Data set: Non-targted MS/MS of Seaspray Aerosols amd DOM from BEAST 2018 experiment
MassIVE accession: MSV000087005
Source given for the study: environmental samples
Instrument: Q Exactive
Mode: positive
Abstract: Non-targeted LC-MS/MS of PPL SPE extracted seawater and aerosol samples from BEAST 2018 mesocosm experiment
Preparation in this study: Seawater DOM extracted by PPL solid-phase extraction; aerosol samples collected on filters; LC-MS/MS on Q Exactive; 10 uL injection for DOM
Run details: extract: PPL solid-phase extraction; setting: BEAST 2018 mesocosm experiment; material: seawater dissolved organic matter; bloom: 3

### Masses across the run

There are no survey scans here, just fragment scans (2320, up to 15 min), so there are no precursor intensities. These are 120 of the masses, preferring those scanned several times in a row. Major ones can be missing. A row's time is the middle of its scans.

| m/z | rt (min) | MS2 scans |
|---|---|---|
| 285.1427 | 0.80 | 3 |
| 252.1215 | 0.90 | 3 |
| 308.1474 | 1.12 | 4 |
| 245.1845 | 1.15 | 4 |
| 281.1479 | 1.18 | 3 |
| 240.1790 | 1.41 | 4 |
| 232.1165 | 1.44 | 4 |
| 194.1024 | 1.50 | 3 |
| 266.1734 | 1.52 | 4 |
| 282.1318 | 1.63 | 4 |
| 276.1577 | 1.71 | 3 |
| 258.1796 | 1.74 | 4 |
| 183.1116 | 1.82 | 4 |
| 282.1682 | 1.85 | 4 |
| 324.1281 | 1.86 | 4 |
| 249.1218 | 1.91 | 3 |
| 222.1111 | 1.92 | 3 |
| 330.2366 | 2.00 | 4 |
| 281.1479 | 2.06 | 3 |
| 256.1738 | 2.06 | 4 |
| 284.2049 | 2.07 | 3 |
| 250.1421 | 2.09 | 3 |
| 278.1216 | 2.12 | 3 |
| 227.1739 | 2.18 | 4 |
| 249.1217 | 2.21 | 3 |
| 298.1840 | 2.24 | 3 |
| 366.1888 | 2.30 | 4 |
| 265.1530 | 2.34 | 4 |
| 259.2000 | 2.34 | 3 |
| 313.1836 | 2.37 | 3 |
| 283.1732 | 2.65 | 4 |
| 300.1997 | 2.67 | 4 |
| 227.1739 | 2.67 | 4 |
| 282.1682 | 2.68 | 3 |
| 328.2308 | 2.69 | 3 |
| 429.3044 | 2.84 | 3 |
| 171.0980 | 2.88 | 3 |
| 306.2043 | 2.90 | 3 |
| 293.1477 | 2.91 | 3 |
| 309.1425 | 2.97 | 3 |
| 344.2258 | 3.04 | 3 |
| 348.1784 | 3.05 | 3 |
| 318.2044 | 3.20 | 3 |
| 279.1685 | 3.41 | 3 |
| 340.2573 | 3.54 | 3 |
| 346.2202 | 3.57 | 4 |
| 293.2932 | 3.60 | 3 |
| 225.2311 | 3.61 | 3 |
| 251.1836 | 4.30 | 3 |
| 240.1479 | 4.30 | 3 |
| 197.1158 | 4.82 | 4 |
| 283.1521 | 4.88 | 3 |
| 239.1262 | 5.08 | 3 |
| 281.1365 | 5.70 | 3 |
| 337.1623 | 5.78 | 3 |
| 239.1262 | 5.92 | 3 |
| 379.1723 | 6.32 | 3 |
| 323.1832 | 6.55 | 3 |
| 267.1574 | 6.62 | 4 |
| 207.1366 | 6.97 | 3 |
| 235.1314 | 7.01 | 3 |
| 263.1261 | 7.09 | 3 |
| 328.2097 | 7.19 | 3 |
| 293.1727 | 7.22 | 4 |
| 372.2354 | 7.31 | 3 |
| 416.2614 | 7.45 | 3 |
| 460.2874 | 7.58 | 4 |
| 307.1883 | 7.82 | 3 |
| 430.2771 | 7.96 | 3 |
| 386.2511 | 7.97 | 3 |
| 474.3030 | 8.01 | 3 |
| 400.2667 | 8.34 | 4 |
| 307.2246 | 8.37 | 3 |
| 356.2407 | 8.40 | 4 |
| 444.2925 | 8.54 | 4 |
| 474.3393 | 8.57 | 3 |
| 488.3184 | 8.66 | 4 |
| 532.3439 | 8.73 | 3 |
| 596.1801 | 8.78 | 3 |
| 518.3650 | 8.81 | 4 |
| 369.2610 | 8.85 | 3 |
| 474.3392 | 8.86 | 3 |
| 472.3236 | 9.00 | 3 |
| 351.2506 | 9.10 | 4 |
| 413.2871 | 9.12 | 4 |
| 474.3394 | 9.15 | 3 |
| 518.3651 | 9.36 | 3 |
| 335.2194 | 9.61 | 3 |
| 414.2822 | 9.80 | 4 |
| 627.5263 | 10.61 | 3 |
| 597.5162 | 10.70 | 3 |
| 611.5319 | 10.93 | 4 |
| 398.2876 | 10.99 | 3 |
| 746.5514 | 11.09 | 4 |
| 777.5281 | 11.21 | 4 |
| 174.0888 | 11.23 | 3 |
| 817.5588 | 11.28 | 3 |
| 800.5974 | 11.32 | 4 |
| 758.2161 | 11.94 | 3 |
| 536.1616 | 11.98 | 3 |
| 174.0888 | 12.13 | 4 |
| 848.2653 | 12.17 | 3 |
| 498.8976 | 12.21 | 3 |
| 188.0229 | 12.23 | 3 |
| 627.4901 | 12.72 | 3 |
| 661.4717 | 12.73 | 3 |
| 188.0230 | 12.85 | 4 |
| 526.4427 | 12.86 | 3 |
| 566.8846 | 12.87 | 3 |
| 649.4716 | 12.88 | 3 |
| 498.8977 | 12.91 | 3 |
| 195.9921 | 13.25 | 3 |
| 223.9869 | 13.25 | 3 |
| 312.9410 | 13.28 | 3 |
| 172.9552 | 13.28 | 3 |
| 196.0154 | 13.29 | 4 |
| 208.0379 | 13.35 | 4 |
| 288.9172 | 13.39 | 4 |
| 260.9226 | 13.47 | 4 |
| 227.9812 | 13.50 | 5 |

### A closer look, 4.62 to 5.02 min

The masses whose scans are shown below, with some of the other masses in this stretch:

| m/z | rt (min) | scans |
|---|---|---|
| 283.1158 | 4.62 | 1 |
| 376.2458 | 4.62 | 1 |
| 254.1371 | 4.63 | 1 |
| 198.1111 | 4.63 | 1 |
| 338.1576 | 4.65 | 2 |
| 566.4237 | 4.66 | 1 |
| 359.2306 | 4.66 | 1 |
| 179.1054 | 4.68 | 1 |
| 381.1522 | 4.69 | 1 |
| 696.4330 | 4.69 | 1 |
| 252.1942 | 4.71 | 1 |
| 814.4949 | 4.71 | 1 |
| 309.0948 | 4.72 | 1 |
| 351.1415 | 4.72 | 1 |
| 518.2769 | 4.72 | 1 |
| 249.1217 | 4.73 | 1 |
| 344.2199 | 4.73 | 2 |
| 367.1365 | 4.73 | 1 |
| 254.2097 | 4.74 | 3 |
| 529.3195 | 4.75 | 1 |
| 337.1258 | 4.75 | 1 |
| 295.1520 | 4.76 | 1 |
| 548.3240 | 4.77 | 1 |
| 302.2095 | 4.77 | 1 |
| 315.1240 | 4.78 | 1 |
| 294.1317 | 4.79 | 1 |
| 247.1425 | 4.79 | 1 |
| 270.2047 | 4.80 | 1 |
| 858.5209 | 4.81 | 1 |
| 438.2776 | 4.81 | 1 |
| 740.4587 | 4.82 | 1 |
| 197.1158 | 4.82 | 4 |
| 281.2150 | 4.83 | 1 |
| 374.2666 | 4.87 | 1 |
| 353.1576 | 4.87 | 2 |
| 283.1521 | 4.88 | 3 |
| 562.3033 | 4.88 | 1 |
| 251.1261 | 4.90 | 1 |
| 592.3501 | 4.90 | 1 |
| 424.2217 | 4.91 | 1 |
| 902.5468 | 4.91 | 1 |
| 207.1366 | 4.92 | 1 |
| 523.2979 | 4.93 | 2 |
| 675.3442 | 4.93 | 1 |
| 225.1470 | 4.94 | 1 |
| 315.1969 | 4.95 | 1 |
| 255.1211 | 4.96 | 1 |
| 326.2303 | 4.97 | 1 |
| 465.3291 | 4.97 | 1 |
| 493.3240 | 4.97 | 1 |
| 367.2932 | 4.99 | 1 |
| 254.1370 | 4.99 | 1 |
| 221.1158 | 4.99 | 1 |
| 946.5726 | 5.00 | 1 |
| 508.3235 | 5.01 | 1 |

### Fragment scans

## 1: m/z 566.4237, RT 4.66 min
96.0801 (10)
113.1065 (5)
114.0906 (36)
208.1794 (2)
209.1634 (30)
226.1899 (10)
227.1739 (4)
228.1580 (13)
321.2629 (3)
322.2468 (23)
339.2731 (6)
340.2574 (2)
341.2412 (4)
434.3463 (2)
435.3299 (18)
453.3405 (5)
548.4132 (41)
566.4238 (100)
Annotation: Neutral losses: H2O to 548.4132. Tentatively O=C1CCCCCNC(=O)CCCCCNC(=O)CCCCCNC(=O)CCCCCNC(=O)CCCCCN1 (C30H55N5O5, [M+H]+). (p = 0.58).
Candidates for C30H55N5O5 [M+H]+, with the chance of each: O=C1CCCCCNC(=O)CCCCCNC(=O)CCCCCNC(=O)CCCCCNC(=O)CCCCCN1 58%; something else 42%

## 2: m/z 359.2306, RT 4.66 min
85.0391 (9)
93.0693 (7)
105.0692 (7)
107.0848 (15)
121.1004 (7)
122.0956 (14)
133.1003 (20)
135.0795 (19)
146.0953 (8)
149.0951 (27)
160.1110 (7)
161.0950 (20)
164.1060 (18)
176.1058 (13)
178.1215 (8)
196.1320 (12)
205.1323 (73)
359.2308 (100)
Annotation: Ion formula C21H31N2O3+; adduct and structure open. (p = 0.93)

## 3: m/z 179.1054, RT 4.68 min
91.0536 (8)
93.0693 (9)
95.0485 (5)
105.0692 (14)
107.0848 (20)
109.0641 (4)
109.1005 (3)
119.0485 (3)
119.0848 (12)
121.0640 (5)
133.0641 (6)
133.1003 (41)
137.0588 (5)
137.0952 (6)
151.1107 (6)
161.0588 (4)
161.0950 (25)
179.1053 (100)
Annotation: Ion formula C11H15O2+; adduct and structure open. (p = 1.00)

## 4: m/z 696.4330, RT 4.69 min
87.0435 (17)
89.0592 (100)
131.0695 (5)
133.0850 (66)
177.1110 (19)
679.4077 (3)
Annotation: [M+NH4]+ of C30H62O16, probably HO-PEG15-OH, OCCOCCOCCOCCOCCOCCOCCOCCOCCOCCOCCOCCOCCOCCOCCO. (p = 0.89).
Candidates for C30H62O16 [M+NH4]+, with the chance of each: HO-PEG15-OH, OCCOCCOCCOCCOCCOCCOCCOCCOCCOCCOCCOCCOCCOCCOCCO 89%; something else 11%

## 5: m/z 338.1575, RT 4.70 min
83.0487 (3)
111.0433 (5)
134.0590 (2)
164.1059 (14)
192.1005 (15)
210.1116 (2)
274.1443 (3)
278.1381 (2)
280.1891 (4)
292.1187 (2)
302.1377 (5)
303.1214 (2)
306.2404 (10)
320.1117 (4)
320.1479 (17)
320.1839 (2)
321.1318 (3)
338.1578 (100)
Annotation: Neutral losses: NH3 to 321.1318, H2O to 320.1479, 2 H2O to 302.1377, C6H10O4 to 192.1005. Ion C17H24NO6+, likely [M+H]+ of C17H23NO6; structure open. (p = 0.71)

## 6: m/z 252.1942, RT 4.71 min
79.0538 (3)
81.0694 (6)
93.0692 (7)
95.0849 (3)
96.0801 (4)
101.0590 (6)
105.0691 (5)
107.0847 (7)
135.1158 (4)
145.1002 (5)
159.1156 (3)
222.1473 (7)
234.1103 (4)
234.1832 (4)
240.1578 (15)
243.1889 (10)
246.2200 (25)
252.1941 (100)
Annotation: Neutral losses: H2O to 234.1832. Tentative composition C15H26NO2+. (p = 0.72)

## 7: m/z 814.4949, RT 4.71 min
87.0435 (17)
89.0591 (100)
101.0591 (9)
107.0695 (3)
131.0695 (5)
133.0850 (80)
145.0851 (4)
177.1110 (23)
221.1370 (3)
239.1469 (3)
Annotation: Ion C35H76NO19+, likely [M+NH4]+ of C35H72O19; structure open. (p = 0.90).
Candidates for C35H72O19 [M+NH4]+, with the chance of each: OCCOCCOCCOCCOCCOCCOCCOCCOCCOCCOCCOCCOCCOCCOCCOCCOCC(O)CO (in silico) 8%; OCCOCCOCCOCCOCC(COCCOCCOCCO)(COCCOCCOCCOCCO)COCCOCCOCCOCCO 5%; something else 87%

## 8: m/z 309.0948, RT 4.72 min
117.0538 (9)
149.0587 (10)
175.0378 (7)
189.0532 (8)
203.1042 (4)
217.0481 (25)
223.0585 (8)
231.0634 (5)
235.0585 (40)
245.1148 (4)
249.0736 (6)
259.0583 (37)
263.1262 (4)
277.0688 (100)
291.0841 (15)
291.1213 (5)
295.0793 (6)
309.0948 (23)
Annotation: Ion formula C15H17O7+; adduct and structure open. (p = 1.00)

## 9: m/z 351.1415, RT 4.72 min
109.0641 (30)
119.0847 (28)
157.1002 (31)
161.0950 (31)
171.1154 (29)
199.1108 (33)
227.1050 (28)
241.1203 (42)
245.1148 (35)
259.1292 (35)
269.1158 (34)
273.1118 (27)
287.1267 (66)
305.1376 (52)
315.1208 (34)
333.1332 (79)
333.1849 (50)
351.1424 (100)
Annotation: Neutral losses: 2 H2O to 315.1208, CH2O2 + H2O to 287.1267. Ion C18H23O7+, likely [M+H]+ of C18H22O7; structure open. (p = 0.86)

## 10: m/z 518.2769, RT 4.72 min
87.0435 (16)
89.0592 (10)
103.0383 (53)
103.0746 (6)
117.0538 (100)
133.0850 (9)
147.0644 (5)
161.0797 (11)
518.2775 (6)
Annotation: Tentatively COC(=O)COCCOCCOCCOCCOCCOCCOCCOCCOCC(=O)O (C21H40O13, [M+NH4]+). (p = 0.67).
Candidates for C21H40O13 [M+NH4]+, with the chance of each: COC(=O)COCCOCCOCCOCCOCCOCCOCCOCCOCC(=O)O 67%; something else 33%

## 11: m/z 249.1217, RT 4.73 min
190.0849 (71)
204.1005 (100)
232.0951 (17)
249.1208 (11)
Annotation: Ion C13H17N2O3+, likely [M+H]+ of C13H16N2O3; structure open. (p = 0.93).
Candidates for C13H16N2O3 [M+H]+, with the chance of each: 2-(5-methoxy-1,3-dimethyl-2-oxoindol-3-yl)acetamide, COc1ccc2c(c1)C(C)(CC(N)=O)C(=O)N2C 30%; something else 70%

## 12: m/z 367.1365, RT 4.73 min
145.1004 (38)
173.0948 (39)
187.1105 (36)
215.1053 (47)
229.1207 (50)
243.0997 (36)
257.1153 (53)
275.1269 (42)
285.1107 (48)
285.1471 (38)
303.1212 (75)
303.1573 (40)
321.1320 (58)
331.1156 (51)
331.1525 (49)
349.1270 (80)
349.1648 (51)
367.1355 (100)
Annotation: Neutral losses: H2O to 349.1270, 2 H2O to 331.1156, CH2O2 to 321.1320, CH2O2 + H2O to 303.1212. Ion C18H23O8+, likely [M+H]+ of C18H22O8; structure open. (p = 0.88)

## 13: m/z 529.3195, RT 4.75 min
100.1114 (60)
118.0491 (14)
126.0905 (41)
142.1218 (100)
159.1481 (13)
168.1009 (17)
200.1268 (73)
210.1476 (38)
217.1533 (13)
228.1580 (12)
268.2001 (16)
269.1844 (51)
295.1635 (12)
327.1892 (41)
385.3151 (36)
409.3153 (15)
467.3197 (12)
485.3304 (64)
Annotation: Ion C25H45N4O8+, likely [M+H]+ of C25H44N4O8; structure open. (p = 0.99)

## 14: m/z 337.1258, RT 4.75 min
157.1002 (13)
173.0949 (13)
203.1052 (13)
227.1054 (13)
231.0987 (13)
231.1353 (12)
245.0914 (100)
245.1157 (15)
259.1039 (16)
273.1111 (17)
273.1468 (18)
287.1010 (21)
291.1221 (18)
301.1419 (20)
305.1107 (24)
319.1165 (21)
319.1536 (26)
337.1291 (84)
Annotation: Neutral losses: H2O to 319.1165, CH2O2 + H2O to 273.1111. By mass alone: 157.1002 C12H13+.

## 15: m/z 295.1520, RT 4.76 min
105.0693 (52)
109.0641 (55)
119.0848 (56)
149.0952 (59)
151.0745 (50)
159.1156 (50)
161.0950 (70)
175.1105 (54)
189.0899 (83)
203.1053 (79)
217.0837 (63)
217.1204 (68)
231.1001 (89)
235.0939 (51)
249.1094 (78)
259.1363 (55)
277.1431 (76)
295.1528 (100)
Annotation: Neutral losses: C2H6O to 249.1094, C6H10O4 to 149.0952. Ion C16H23O5+, likely [M+H]+ of C16H22O5; structure open. (p = 0.89).
Candidates for C16H22O5 [M+H]+, with the chance of each: CC=C1C(=O)OC2OC3(C)CCC4C(C)CCC1C24OO3 4%; COC1OC2C=C(C)CCC3OC3(C)CC3OC(=O)C1C23 3%; CC1CCC23C(C)C(=O)OC4OC5(C)CCC1(C2OO5)C43 3%; something else 90%

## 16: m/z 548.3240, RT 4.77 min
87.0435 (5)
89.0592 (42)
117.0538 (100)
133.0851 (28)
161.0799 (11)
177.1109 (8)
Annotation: [M+NH4]+ of C23H46O13, probably COC(=O)COCCOCCOCCOCCOCCOCCOCCOCCOCCOCCO. (p = 0.73).
Candidates for C23H46O13 [M+NH4]+, with the chance of each: COC(=O)COCCOCCOCCOCCOCCOCCOCCOCCOCCOCCO 73%; O=C(O)CCOCCOCCOCCOCCOCCOCCOCCOCCOCCOCCO 4%; something else 23%

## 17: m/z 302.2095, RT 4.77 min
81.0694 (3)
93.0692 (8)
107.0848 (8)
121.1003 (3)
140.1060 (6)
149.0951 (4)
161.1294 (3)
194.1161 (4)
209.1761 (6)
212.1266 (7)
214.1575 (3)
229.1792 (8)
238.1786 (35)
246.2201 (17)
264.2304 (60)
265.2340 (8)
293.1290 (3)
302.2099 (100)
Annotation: Tentative composition C19H28NO2+.

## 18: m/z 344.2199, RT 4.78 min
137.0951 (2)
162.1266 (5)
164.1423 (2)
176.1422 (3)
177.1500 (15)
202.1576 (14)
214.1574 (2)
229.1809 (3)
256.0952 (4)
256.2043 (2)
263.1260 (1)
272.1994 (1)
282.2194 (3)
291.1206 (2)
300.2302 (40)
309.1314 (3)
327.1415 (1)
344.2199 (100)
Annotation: Neutral losses: CO2 to 300.2302. Ion C21H30NO3+, likely [M+H]+ of C21H29NO3; structure open. (p = 0.70)

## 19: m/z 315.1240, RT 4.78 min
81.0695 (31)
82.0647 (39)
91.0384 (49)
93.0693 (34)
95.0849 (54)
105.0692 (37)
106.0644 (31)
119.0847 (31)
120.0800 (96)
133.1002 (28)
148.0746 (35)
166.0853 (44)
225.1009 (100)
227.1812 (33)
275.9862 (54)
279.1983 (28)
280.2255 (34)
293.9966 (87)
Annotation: By mass alone: 120.0800 C8H10N+, 105.0692 C8H9+, 95.0849 C7H11+, 91.0384 C3H7O3+, 82.0647 C5H8N+. Often a marker: 120.0800 (phenylalanine immonium); isomers are possible.

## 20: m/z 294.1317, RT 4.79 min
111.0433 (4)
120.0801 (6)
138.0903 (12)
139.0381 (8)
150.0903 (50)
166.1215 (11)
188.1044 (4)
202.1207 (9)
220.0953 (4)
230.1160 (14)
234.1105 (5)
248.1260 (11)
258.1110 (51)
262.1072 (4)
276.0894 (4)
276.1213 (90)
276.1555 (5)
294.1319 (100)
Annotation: Ion C15H20NO5+, likely [M+H]+ of C15H19NO5; structure open. (p = 0.82)

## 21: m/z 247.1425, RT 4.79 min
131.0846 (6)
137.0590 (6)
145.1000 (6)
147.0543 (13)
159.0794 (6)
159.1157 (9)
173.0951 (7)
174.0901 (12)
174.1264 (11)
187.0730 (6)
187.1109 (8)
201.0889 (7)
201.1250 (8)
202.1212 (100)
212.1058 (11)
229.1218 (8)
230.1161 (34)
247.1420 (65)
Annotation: Ion formula C14H19N2O2+; adduct and structure open. (p = 1.00)

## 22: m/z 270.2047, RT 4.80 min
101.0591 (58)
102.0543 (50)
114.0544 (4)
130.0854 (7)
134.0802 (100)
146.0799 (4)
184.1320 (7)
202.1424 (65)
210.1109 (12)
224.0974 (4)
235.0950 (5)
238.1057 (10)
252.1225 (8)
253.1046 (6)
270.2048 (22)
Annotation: Ion formula C15H28NO3+; adduct and structure open. (p = 0.95)

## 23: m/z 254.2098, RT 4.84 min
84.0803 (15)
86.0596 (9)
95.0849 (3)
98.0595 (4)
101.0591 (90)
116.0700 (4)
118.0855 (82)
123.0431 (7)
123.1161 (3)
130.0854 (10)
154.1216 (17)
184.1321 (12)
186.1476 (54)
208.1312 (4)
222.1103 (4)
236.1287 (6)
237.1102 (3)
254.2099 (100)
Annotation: Ion formula C15H28NO2+; adduct and structure open. (p = 1.00)

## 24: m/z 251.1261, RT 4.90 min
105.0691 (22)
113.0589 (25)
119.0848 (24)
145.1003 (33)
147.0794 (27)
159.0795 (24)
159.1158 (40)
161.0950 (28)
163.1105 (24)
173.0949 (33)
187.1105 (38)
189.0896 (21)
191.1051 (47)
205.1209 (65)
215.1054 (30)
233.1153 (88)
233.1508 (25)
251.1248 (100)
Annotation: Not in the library, but it fragments like parthenolide (C=C1C(=O)OC2C1CCC(C)=CCCC1(C)OC21) offset by +1.9793 = +O -CH2. That gives C14H18O4 ([M+H]+). The formula is firmer than the structure.

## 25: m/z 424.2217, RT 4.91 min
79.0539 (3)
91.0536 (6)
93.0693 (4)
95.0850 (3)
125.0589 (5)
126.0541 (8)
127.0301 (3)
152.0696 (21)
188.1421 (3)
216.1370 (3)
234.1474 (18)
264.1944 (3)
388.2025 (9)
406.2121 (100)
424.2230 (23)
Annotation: Ion C23H35ClNO4+, likely [M+H]+ of C23H34ClNO4; structure open. (p = 0.90)

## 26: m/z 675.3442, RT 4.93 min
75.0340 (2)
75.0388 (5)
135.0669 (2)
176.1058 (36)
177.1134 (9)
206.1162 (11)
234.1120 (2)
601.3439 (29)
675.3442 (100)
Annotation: Neutral losses: C2H2O3 to 601.3439. Ranked ion formulas (unconfirmed): C35H51N2O11+ 0.23.

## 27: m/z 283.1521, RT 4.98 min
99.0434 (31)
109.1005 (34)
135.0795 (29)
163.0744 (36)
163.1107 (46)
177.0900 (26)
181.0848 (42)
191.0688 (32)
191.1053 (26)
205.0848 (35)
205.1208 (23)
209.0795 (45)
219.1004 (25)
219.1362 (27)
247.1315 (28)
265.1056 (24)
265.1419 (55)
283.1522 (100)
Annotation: Ion formula C15H23O5+; adduct and structure open. (p = 1.00)

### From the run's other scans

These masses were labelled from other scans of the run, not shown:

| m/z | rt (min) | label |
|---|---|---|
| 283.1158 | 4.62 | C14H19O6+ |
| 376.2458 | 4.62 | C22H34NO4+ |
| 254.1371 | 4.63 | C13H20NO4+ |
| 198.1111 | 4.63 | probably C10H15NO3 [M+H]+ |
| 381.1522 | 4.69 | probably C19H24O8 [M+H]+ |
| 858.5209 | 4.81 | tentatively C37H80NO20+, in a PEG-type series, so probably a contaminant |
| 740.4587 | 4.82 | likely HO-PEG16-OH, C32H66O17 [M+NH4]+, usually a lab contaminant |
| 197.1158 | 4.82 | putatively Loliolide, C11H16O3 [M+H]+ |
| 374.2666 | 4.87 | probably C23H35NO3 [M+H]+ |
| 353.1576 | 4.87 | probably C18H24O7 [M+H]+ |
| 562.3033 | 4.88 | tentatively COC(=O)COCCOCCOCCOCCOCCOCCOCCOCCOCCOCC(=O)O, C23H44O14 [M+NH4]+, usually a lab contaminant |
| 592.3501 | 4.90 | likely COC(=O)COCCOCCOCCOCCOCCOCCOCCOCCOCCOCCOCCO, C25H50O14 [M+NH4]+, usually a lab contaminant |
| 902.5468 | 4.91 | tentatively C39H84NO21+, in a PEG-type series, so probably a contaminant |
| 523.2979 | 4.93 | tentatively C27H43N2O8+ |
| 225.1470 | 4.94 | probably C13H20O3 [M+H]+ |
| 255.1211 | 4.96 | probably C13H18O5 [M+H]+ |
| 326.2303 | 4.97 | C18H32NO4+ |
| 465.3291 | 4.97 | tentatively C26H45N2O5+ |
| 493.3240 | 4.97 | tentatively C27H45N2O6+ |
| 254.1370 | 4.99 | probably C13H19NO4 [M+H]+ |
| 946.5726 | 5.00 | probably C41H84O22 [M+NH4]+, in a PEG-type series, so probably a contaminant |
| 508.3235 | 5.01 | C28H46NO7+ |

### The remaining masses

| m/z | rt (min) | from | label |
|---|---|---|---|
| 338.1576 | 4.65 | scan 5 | probably C17H23NO6 [M+H]+ |
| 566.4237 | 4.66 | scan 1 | tentatively O=C1CCCCCNC(=O)CCCCCNC(=O)CCCCCNC(=O)CCCCCNC(=O)CCCCCN1, C30H55N5O5 [M+H]+, usually a lab contaminant |
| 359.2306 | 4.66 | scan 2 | C21H31N2O3+ |
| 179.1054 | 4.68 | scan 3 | C11H15O2+ |
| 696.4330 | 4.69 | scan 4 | likely HO-PEG15-OH, C30H62O16 [M+NH4]+, usually a lab contaminant |
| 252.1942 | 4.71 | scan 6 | tentatively C15H26NO2+ |
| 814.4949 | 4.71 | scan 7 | probably C35H72O19 [M+NH4]+, in a PEG-type series, so probably a contaminant |
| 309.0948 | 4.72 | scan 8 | C15H17O7+ |
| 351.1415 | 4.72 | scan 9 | probably C18H22O7 [M+H]+ |
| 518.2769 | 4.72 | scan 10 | tentatively COC(=O)COCCOCCOCCOCCOCCOCCOCCOCCOCC(=O)O, C21H40O13 [M+NH4]+, usually a lab contaminant |
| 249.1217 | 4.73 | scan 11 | probably C13H16N2O3 [M+H]+ |
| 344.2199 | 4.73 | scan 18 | probably C21H29NO3 [M+H]+ |
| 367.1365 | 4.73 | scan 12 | probably C18H22O8 [M+H]+ |
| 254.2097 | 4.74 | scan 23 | C15H28NO2+ |
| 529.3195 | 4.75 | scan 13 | probably C25H44N4O8 [M+H]+ |
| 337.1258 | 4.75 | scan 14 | unknown |
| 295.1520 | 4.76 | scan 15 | probably C16H22O5 [M+H]+ |
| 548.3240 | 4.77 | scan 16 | likely COC(=O)COCCOCCOCCOCCOCCOCCOCCOCCOCCOCCO, C23H46O13 [M+NH4]+, usually a lab contaminant |
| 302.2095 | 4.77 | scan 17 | tentatively C19H28NO2+ |
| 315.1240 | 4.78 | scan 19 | unknown |
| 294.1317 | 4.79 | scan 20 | probably C15H19NO5 [M+H]+ |
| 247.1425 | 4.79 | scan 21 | C14H19N2O2+ |
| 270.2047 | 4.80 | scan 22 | C15H28NO3+ |
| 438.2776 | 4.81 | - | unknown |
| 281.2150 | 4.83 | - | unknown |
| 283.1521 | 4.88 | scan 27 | C15H23O5+ |
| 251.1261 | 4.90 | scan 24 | probably C14H18O4 [M+H]+ |
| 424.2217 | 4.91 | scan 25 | probably C23H34ClNO4 [M+H]+ |
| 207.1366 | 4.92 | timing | probably [M+H-H2O]+ of the molecule that gives 225.1470 (C13H20O3) |
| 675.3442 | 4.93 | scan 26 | unknown |
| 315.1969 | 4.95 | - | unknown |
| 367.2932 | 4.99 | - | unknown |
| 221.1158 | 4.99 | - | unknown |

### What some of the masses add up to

- At 4.94 min, 2 masses probably come from one molecule, C13H20O3: 225.1470 [M+H]+ and 207.1366 [M+H-H2O]+.